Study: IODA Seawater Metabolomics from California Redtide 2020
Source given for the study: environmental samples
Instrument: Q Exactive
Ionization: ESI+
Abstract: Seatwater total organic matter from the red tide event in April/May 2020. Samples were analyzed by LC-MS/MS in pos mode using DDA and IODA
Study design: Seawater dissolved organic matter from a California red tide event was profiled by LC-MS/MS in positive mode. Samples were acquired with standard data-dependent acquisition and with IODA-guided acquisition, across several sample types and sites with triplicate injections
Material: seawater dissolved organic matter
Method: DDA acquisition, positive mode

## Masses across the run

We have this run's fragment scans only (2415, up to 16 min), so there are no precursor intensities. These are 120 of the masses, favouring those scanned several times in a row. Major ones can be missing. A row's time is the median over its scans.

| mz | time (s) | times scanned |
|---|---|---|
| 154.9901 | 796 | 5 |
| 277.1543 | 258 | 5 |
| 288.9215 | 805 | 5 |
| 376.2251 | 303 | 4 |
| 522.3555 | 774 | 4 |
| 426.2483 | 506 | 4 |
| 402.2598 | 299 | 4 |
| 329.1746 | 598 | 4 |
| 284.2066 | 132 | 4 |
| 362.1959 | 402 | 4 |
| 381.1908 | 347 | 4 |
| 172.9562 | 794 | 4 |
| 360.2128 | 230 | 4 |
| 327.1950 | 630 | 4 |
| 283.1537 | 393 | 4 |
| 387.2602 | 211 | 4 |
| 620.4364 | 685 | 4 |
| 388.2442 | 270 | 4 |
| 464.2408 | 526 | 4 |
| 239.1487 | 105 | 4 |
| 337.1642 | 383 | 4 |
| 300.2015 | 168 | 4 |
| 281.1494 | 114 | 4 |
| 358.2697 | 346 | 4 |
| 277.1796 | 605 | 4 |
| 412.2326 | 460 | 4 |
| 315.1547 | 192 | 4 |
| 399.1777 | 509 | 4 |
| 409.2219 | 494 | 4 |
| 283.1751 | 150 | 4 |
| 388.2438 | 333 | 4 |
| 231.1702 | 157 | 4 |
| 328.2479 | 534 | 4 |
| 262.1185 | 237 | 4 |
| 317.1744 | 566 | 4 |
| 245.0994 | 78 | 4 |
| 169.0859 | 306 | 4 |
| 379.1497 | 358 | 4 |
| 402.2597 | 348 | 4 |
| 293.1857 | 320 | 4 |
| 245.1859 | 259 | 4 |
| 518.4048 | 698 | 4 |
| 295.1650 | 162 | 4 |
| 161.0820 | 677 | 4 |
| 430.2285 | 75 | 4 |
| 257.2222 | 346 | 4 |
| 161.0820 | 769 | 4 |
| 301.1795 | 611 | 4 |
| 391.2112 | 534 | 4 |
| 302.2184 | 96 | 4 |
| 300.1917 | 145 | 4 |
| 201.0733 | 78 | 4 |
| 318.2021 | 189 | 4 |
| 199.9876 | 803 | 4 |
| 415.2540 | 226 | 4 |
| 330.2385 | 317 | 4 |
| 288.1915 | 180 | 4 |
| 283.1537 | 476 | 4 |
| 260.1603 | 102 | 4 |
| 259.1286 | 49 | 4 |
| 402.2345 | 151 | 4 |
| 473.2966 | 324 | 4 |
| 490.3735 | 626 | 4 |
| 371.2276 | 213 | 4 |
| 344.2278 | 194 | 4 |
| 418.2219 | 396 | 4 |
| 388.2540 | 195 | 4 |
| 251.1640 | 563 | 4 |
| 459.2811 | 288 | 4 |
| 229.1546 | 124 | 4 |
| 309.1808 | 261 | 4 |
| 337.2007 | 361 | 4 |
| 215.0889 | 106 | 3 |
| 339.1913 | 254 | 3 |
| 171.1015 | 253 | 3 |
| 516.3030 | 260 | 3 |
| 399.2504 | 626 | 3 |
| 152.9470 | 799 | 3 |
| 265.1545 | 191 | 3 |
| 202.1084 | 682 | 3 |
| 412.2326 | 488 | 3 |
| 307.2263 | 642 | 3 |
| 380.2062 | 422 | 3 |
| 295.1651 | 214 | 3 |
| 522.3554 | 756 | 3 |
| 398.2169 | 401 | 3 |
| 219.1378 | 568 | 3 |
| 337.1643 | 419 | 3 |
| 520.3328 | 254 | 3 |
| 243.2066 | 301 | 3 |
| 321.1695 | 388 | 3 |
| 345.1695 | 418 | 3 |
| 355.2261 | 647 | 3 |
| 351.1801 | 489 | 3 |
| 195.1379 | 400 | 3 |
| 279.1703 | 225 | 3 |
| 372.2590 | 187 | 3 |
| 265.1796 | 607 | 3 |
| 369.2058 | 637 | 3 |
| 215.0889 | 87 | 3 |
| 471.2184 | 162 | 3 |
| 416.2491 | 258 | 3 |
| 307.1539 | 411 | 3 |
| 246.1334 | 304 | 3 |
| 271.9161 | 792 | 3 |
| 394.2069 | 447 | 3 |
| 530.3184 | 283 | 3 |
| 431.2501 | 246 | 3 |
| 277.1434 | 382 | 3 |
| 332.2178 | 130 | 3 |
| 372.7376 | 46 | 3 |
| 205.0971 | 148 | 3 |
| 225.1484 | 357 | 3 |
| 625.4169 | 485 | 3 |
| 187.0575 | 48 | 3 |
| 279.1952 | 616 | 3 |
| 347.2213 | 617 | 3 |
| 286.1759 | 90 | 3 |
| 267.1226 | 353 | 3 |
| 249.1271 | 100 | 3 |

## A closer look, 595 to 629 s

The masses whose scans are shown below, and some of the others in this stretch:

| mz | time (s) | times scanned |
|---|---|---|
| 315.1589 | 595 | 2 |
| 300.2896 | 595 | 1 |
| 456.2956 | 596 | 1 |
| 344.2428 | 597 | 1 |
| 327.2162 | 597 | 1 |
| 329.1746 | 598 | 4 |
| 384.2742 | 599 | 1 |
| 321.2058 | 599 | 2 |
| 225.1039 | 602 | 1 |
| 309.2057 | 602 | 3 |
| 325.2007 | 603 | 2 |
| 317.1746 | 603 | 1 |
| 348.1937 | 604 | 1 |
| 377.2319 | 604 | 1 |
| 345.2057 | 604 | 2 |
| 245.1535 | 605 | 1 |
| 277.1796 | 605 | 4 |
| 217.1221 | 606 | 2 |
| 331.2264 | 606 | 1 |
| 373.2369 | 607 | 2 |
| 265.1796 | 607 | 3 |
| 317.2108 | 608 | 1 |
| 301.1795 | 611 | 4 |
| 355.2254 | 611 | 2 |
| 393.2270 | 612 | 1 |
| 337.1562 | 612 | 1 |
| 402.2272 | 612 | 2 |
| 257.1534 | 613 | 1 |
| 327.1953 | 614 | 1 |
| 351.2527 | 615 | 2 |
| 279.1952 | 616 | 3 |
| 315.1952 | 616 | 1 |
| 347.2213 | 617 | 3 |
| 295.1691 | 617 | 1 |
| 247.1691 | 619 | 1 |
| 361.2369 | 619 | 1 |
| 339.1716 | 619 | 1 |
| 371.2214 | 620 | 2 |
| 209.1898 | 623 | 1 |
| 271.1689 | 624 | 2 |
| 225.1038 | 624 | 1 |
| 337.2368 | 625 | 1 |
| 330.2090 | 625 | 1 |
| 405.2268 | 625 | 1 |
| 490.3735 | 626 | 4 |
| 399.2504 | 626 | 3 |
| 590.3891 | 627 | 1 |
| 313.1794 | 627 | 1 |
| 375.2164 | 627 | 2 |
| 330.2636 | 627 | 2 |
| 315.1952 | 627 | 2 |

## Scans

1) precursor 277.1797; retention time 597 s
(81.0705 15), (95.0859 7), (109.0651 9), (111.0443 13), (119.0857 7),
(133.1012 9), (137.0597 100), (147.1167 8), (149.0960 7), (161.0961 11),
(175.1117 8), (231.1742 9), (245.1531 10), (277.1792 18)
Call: The ion is C17H25O3+. (p = 1.00).
Assigned peaks: 81.0705: C6H9+; 95.0859: C7H11+; 109.0651: C7H9O+; 111.0443: C6H7O2+; 119.0857: C9H11+; 137.0597: C8H9O2+; 147.1167: C11H15+; 149.0960: C10H13O+; 161.0961: C11H13O+; 175.1117: C12H15O+; 231.1742: C16H23O+; 245.1531: C16H21O2+; 277.1792: C17H25O3+ precursor

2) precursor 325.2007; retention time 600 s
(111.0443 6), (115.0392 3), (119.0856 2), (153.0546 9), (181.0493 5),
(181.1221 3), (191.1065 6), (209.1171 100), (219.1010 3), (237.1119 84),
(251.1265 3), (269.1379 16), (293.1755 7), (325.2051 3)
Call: C18H29O5+; most likely C18H28O5 as [M+H]+. No structure assigned. (p = 0.84).
Assigned peaks: 111.0443: C6H7O2+; 153.0546: C8H9O3+; 181.0493: C9H9O4+; 191.1065: C12H15O2+; 209.1171: C12H17O3+; 237.1119: C13H17O4+; 269.1379: C14H21O5+; 293.1755: C17H25O4+; 325.2051: C18H29O5+ precursor

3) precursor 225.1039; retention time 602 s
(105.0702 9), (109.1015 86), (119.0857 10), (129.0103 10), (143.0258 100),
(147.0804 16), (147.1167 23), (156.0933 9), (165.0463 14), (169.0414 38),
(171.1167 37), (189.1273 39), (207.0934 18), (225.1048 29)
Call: C13H18ClO+; most likely C13H17ClO as [M+H]+. No structure assigned. (p = 0.79).
Assigned peaks: 105.0702: C8H9+; 109.1015: C8H13+; 119.0857: C9H11+; 129.0103: C6H6ClO+; 143.0258: C7H8ClO+; 147.0804: C10H11O+; 147.1167: C11H15+; 165.0463: C10H10Cl+; 169.0414: C9H10ClO+; 171.1167: C13H15+; 189.1273: C13H17O+; 207.0934: C13H16Cl+; 225.1048: C13H18ClO+ precursor

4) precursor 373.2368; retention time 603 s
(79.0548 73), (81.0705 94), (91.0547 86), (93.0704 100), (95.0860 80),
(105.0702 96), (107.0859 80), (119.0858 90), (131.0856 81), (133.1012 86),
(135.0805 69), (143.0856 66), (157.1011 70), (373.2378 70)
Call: C23H33O4+; most likely C23H32O4 as [M+H]+. No structure assigned. (p = 0.85).
Assigned peaks: 79.0548: C6H7+; 81.0705: C6H9+; 91.0547: C7H7+; 93.0704: C7H9+; 95.0860: C7H11+; 105.0702: C8H9+; 107.0859: C8H11+; 119.0858: C9H11+; 143.0856: C11H11+; 157.1011: C12H13+; 373.2378: C23H33O4+ precursor

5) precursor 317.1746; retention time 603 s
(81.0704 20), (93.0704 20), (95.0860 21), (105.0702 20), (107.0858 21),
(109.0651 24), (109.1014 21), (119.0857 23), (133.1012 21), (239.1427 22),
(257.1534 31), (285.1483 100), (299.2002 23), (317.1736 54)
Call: The ion is C19H25O4+. (p = 1.00).
Assigned peaks: 81.0704: C6H9+; 93.0704: C7H9+; 95.0860: C7H11+; 105.0702: C8H9+; 107.0858: C8H11+; 109.0651: C7H9O+; 109.1014: C8H13+; 119.0857: C9H11+; 239.1427: C17H19O+; 257.1534: C17H21O2+; 285.1483: C18H21O3+; 317.1736: C19H25O4+ precursor

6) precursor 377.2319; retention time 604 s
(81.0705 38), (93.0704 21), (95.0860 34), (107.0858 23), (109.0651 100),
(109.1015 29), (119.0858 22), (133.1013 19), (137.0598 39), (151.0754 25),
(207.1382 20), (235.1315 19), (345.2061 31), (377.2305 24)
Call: The ion is C22H33O5+. (p = 1.00).
Assigned peaks: 81.0705: C6H9+; 93.0704: C7H9+; 95.0860: C7H11+; 107.0858: C8H11+; 109.0651: C7H9O+; 109.1015: C8H13+; 119.0858: C9H11+; 137.0598: C8H9O2+; 151.0754: C9H11O2+; 207.1382: C13H19O2+; 345.2061: C21H29O4+; 377.2305: C22H33O5+ precursor

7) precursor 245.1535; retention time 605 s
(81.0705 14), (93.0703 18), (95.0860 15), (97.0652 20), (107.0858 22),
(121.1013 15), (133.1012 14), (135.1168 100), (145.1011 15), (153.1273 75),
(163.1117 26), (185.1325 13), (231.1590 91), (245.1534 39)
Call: The ion is C16H21O2+. (p = 0.99).
Assigned peaks: 81.0705: C6H9+; 93.0703: C7H9+; 95.0860: C7H11+; 97.0652: C6H9O+; 107.0858: C8H11+; 135.1168: C10H15+; 153.1273: C10H17O+; 163.1117: C11H15O+; 185.1325: C14H17+; 245.1534: C16H21O2+ precursor

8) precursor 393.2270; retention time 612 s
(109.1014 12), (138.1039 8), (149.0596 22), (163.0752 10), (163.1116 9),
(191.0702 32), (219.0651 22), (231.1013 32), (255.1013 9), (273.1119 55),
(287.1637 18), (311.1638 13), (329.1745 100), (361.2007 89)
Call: C22H33O6+; most likely C22H32O6 as [M+H]+. No structure assigned. (p = 0.81).
Assigned peaks: 109.1014: C8H13+; 149.0596: C9H9O2+; 163.0752: C10H11O2+; 163.1116: C11H15O+; 191.0702: C11H11O3+; 219.0651: C12H11O4+; 231.1013: C14H15O3+; 287.1637: C18H23O3+; 311.1638: C20H23O3+; 329.1745: C20H25O4+; 361.2007: C21H29O5+

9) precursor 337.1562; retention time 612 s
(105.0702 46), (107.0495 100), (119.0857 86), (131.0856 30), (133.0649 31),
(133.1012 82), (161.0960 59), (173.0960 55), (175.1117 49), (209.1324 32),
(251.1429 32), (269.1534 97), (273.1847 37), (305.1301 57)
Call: Candidate ion formulas, none certain: C18H26O4P+, score 0.17. Precursor loses CH4O to 305.1301. Low-mass fragments fit 161.0960 C11H13O+, 119.0857 C9H11+, 107.0495 C7H7O+, 105.0702 C8H9+.

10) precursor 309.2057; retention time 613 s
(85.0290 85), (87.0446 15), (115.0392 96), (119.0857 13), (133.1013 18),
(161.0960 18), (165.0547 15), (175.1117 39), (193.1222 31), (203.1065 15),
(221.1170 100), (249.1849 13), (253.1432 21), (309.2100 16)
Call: C18H29O4+; most likely C18H28O4 as [M+H]+. No structure assigned. (p = 0.86).
Assigned peaks: 85.0290: C4H5O2+; 87.0446: C4H7O2+; 115.0392: C5H7O3+; 119.0857: C9H11+; 161.0960: C11H13O+; 165.0547: C9H9O3+; 175.1117: C12H15O+; 193.1222: C12H17O2+; 221.1170: C13H17O3+; 249.1849: C16H25O2+; 253.1432: C14H21O4+; 309.2100: C18H29O4+ precursor

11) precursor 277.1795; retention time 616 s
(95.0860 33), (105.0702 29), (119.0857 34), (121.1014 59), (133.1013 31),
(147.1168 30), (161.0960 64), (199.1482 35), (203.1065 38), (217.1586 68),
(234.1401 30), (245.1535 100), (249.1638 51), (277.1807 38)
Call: The ion is C17H25O3+. (p = 1.00).
Assigned peaks: 95.0860: C7H11+; 105.0702: C8H9+; 119.0857: C9H11+; 147.1168: C11H15+; 161.0960: C11H13O+; 199.1482: C15H19+; 203.1065: C13H15O2+; 217.1586: C15H21O+; 245.1535: C16H21O2+; 277.1807: C17H25O3+ precursor

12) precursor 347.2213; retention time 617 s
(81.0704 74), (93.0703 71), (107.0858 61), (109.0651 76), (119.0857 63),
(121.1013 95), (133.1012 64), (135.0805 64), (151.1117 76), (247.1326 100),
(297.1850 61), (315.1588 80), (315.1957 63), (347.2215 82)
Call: The ion is C21H31O4+. (p = 1.00).
Assigned peaks: 81.0704: C6H9+; 93.0703: C7H9+; 107.0858: C8H11+; 109.0651: C7H9O+; 119.0857: C9H11+; 151.1117: C10H15O+; 247.1326: C15H19O3+; 297.1850: C20H25O2+; 315.1957: C20H27O3+; 347.2215: C21H31O4+ precursor

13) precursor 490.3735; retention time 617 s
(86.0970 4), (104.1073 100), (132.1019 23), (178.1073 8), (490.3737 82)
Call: Likely LDGCC 16:0, CCCCCCCCCCCCCCCC(=O)OCC(O)COC(OCC[N+](C)(C)C)C(=O)[O-] or a close isomer (C26H51NO7, [M+H]+). (p = 0.84).
Assigned peaks: 86.0970: C5H12N+; 104.1073: C5H14NO+; 132.1019: C6H14NO2+; 178.1073: C7H16NO4+; 490.3737: C26H52NO7+ precursor

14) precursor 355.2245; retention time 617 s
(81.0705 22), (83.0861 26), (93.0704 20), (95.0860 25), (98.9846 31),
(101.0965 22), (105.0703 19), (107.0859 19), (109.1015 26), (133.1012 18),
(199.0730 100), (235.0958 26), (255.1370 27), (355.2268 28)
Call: This mass peaks at the same time as that of scan 4, and together they fit one molecule, C23H32O4, as [M+H]+ there and [M+H-H2O]+ here. From this scan alone: C16H36O6P+; most likely C16H35O6P as [M+H]+. No structure assigned. (p = 0.87).
Assigned peaks: 81.0705: C6H9+; 83.0861: C6H11+; 93.0704: C7H9+; 95.0860: C7H11+; 98.9846: H4O4P+; 101.0965: C6H13O+; 105.0703: C8H9+; 107.0859: C8H11+; 109.1015: C8H13+; 199.0730: C6H16O5P+; 355.2268: C16H36O6P+ precursor
Candidates for C16H35O6P [M+H]+, with the chance of each: CCCCOCCOP(=O)(OCCCC)OCCOCCCC (in silico), p=0.21; something else, p=0.79

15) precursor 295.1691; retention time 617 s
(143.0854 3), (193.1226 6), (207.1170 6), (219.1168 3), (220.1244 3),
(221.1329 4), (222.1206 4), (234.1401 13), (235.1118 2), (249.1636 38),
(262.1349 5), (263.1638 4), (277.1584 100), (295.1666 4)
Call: The ion is C20H23O2+. (p = 1.00).
Assigned peaks: 193.1226: C12H17O2+; 207.1170: C16H15+; 234.1401: C18H18+•; 249.1636: C19H21+; 277.1584: C20H21O+; 295.1666: C20H23O2+ precursor

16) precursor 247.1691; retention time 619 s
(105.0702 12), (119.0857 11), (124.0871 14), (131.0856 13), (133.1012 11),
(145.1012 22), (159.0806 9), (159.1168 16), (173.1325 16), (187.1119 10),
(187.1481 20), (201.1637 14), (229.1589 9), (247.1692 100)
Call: The ion is C16H23O2+. (p = 1.00).
Assigned peaks: 105.0702: C8H9+; 119.0857: C9H11+; 159.0806: C11H11O+; 159.1168: C12H15+; 173.1325: C13H17+; 187.1119: C13H15O+; 187.1481: C14H19+; 201.1637: C15H21+; 229.1589: C16H21O+; 247.1692: C16H23O2+ precursor

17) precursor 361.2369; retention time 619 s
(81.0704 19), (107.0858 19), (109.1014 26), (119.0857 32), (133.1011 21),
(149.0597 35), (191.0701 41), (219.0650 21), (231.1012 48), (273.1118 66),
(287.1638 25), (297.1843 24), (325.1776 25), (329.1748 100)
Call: The ion is C22H33O4+. (p = 0.99).
Assigned peaks: 81.0704: C6H9+; 107.0858: C8H11+; 109.1014: C8H13+; 119.0857: C9H11+; 149.0597: C9H9O2+; 191.0701: C11H11O3+; 219.0650: C12H11O4+; 231.1012: C14H15O3+; 287.1638: C18H23O3+; 297.1843: C20H25O2+

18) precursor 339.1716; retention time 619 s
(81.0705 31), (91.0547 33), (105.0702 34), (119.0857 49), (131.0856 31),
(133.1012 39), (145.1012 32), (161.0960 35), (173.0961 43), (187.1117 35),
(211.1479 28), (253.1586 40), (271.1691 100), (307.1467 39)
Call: Candidate ion formulas, none certain: C18H28O4P+, score 0.17. Precursor loses CH4O to 307.1467. Low-mass fragments fit 119.0857 C9H11+, 105.0702 C8H9+, 91.0547 C7H7+. Possible markers: 91.0547 (benzyl or tropylium).

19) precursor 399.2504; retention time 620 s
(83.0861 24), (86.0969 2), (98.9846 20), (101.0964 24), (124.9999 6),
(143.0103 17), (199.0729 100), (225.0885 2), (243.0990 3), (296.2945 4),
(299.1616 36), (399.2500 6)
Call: Level 2: Tri(butoxyethyl)phosphate | C18H39O7P | [M+H]+ | CCCCOCCOP(=O)(OCCOCCCC)OCCOCCCC. Compound class: Organic acids and derivatives / Organic phosphoric acids and derivatives.
Assigned peaks: 83.0861: C6H11+; 98.9846: H4O4P+; 101.0964: C6H13O+; 124.9999: C2H6O4P+; 143.0103: C2H8O5P+; 199.0729: C6H16O5P+; 225.0885: C8H18O5P+; 243.0990: C8H20O6P+; 299.1616: C12H28O6P+; 399.2500: C18H40O7P+ precursor

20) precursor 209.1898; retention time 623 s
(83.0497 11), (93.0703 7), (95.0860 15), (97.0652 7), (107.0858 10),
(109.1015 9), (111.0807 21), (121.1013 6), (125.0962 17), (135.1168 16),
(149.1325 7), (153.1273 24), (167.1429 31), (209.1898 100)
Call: The ion is C14H25O+. (p = 1.00). Class: Organooxygen compounds.
Assigned peaks: 83.0497: C5H7O+; 93.0703: C7H9+; 95.0860: C7H11+; 97.0652: C6H9O+; 107.0858: C8H11+; 109.1015: C8H13+; 111.0807: C7H11O+; 125.0962: C8H13O+; 135.1168: C10H15+; 149.1325: C11H17+; 153.1273: C10H17O+; 167.1429: C11H19O+; 209.1898: C14H25O+ precursor

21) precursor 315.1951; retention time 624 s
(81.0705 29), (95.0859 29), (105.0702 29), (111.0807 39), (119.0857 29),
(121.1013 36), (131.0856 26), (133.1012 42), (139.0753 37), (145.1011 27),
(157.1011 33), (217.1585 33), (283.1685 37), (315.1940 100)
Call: The ion is C20H27O3+. (p = 1.00).
Assigned peaks: 81.0705: C6H9+; 95.0859: C7H11+; 105.0702: C8H9+; 111.0807: C7H11O+; 119.0857: C9H11+; 139.0753: C8H11O2+; 157.1011: C12H13+; 217.1585: C15H21O+; 283.1685: C19H23O2+; 315.1940: C20H27O3+ precursor

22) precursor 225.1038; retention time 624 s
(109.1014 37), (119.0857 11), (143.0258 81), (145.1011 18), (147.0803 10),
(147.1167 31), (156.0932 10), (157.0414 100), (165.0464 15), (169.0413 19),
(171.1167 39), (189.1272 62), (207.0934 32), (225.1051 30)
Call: C13H18ClO+; most likely C13H17ClO as [M+H]+. No structure assigned. (p = 0.78).
Assigned peaks: 109.1014: C8H13+; 119.0857: C9H11+; 143.0258: C7H8ClO+; 147.0803: C10H11O+; 147.1167: C11H15+; 157.0414: C8H10ClO+; 165.0464: C10H10Cl+; 169.0413: C9H10ClO+; 171.1167: C13H15+; 189.1272: C13H17O+; 207.0934: C13H16Cl+; 225.1051: C13H18ClO+ precursor

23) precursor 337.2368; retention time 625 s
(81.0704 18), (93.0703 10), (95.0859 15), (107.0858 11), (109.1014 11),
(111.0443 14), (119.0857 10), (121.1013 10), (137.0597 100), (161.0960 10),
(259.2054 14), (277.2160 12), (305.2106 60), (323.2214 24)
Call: C20H33O4+; most likely C20H32O4 as [M+H]+. No structure assigned. (p = 0.89).
Assigned peaks: 81.0704: C6H9+; 93.0703: C7H9+; 95.0859: C7H11+; 107.0858: C8H11+; 109.1014: C8H13+; 111.0443: C6H7O2+; 119.0857: C9H11+; 137.0597: C8H9O2+; 161.0960: C11H13O+; 259.2054: C18H27O+; 277.2160: C18H29O2+; 305.2106: C19H29O3+; 323.2214: C19H31O4+

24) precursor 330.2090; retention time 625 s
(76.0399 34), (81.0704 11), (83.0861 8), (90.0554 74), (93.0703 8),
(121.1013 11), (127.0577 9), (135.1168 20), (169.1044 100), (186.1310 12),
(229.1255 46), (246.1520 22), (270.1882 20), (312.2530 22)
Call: C17H32NO3S+; most likely C17H31NO3S as [M+H]+. No structure assigned. (p = 0.91).
Assigned peaks: 76.0399: C2H6NO2+; 81.0704: C6H9+; 83.0861: C6H11+; 90.0554: C3H8NO2+; 93.0703: C7H9+; 127.0577: C7H11S+; 135.1168: C10H15+; 169.1044: C10H17S+; 186.1310: C10H20NS+; 229.1255: C12H21O2S+; 246.1520: C12H24NO2S+; 270.1882: C15H28NOS+

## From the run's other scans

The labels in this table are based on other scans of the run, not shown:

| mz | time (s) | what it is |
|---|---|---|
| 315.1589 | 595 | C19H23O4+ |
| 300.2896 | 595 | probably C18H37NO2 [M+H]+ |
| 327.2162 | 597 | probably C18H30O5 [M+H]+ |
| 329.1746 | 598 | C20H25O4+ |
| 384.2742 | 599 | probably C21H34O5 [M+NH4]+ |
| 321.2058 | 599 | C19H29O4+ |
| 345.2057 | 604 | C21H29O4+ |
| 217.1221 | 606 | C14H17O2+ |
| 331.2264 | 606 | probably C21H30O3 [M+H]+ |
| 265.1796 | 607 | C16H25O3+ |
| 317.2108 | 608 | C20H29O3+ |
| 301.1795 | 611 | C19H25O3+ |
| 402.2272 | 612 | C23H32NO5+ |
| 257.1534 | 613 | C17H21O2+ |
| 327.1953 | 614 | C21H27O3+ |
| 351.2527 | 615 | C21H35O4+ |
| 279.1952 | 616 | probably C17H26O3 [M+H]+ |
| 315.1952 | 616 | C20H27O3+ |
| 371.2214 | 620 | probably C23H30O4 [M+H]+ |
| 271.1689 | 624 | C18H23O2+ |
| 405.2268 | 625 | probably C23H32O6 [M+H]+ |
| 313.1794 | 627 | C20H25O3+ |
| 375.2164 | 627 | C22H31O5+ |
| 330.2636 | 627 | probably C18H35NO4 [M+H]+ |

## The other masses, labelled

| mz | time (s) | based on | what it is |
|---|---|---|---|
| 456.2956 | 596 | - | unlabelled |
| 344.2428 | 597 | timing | probably [M+NH4]+ of the molecule that gives 327.2162 (C18H30O5) |
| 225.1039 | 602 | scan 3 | probably C13H17ClO [M+H]+ |
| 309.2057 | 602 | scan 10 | probably C18H28O4 [M+H]+ |
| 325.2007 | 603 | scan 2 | probably C18H28O5 [M+H]+ |
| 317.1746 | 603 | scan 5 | C19H25O4+ |
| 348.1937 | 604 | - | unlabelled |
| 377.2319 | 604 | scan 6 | C22H33O5+ |
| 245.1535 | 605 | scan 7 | C16H21O2+ |
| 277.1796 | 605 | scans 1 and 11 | C17H25O3+ |
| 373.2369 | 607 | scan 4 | probably C23H32O4 [M+H]+ |
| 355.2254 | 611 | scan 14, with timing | probably C16H35O6P [M+H]+, though it may just be [M+H-H2O]+ of the molecule that gives 373.2369 (C23H32O4) |
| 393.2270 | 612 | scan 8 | probably C22H32O6 [M+H]+ |
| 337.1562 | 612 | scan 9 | unlabelled |
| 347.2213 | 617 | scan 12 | C21H31O4+ |
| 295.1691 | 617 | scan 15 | C20H23O2+ |
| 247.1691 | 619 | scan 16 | C16H23O2+ |
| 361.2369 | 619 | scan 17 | C22H33O4+ |
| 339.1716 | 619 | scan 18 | unlabelled |
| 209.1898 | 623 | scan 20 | C14H25O+ |
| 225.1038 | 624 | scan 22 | probably C13H17ClO [M+H]+ |
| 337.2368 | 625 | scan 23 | probably C20H32O4 [M+H]+ |
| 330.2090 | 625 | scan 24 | probably C17H31NO3S [M+H]+ |
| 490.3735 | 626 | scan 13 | likely LDGCC 16:0 or an isomer, C26H51NO7 [M+H]+ |
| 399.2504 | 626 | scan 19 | putatively Tri(butoxyethyl)phosphate, C18H39O7P [M+H]+, usually a lab contaminant |
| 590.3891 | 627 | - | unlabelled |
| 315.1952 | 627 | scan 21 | C20H27O3+ |

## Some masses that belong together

- At 597 s, 2 masses probably come from one molecule, C18H30O5: 327.2162 [M+H]+ and 344.2428 [M+NH4]+.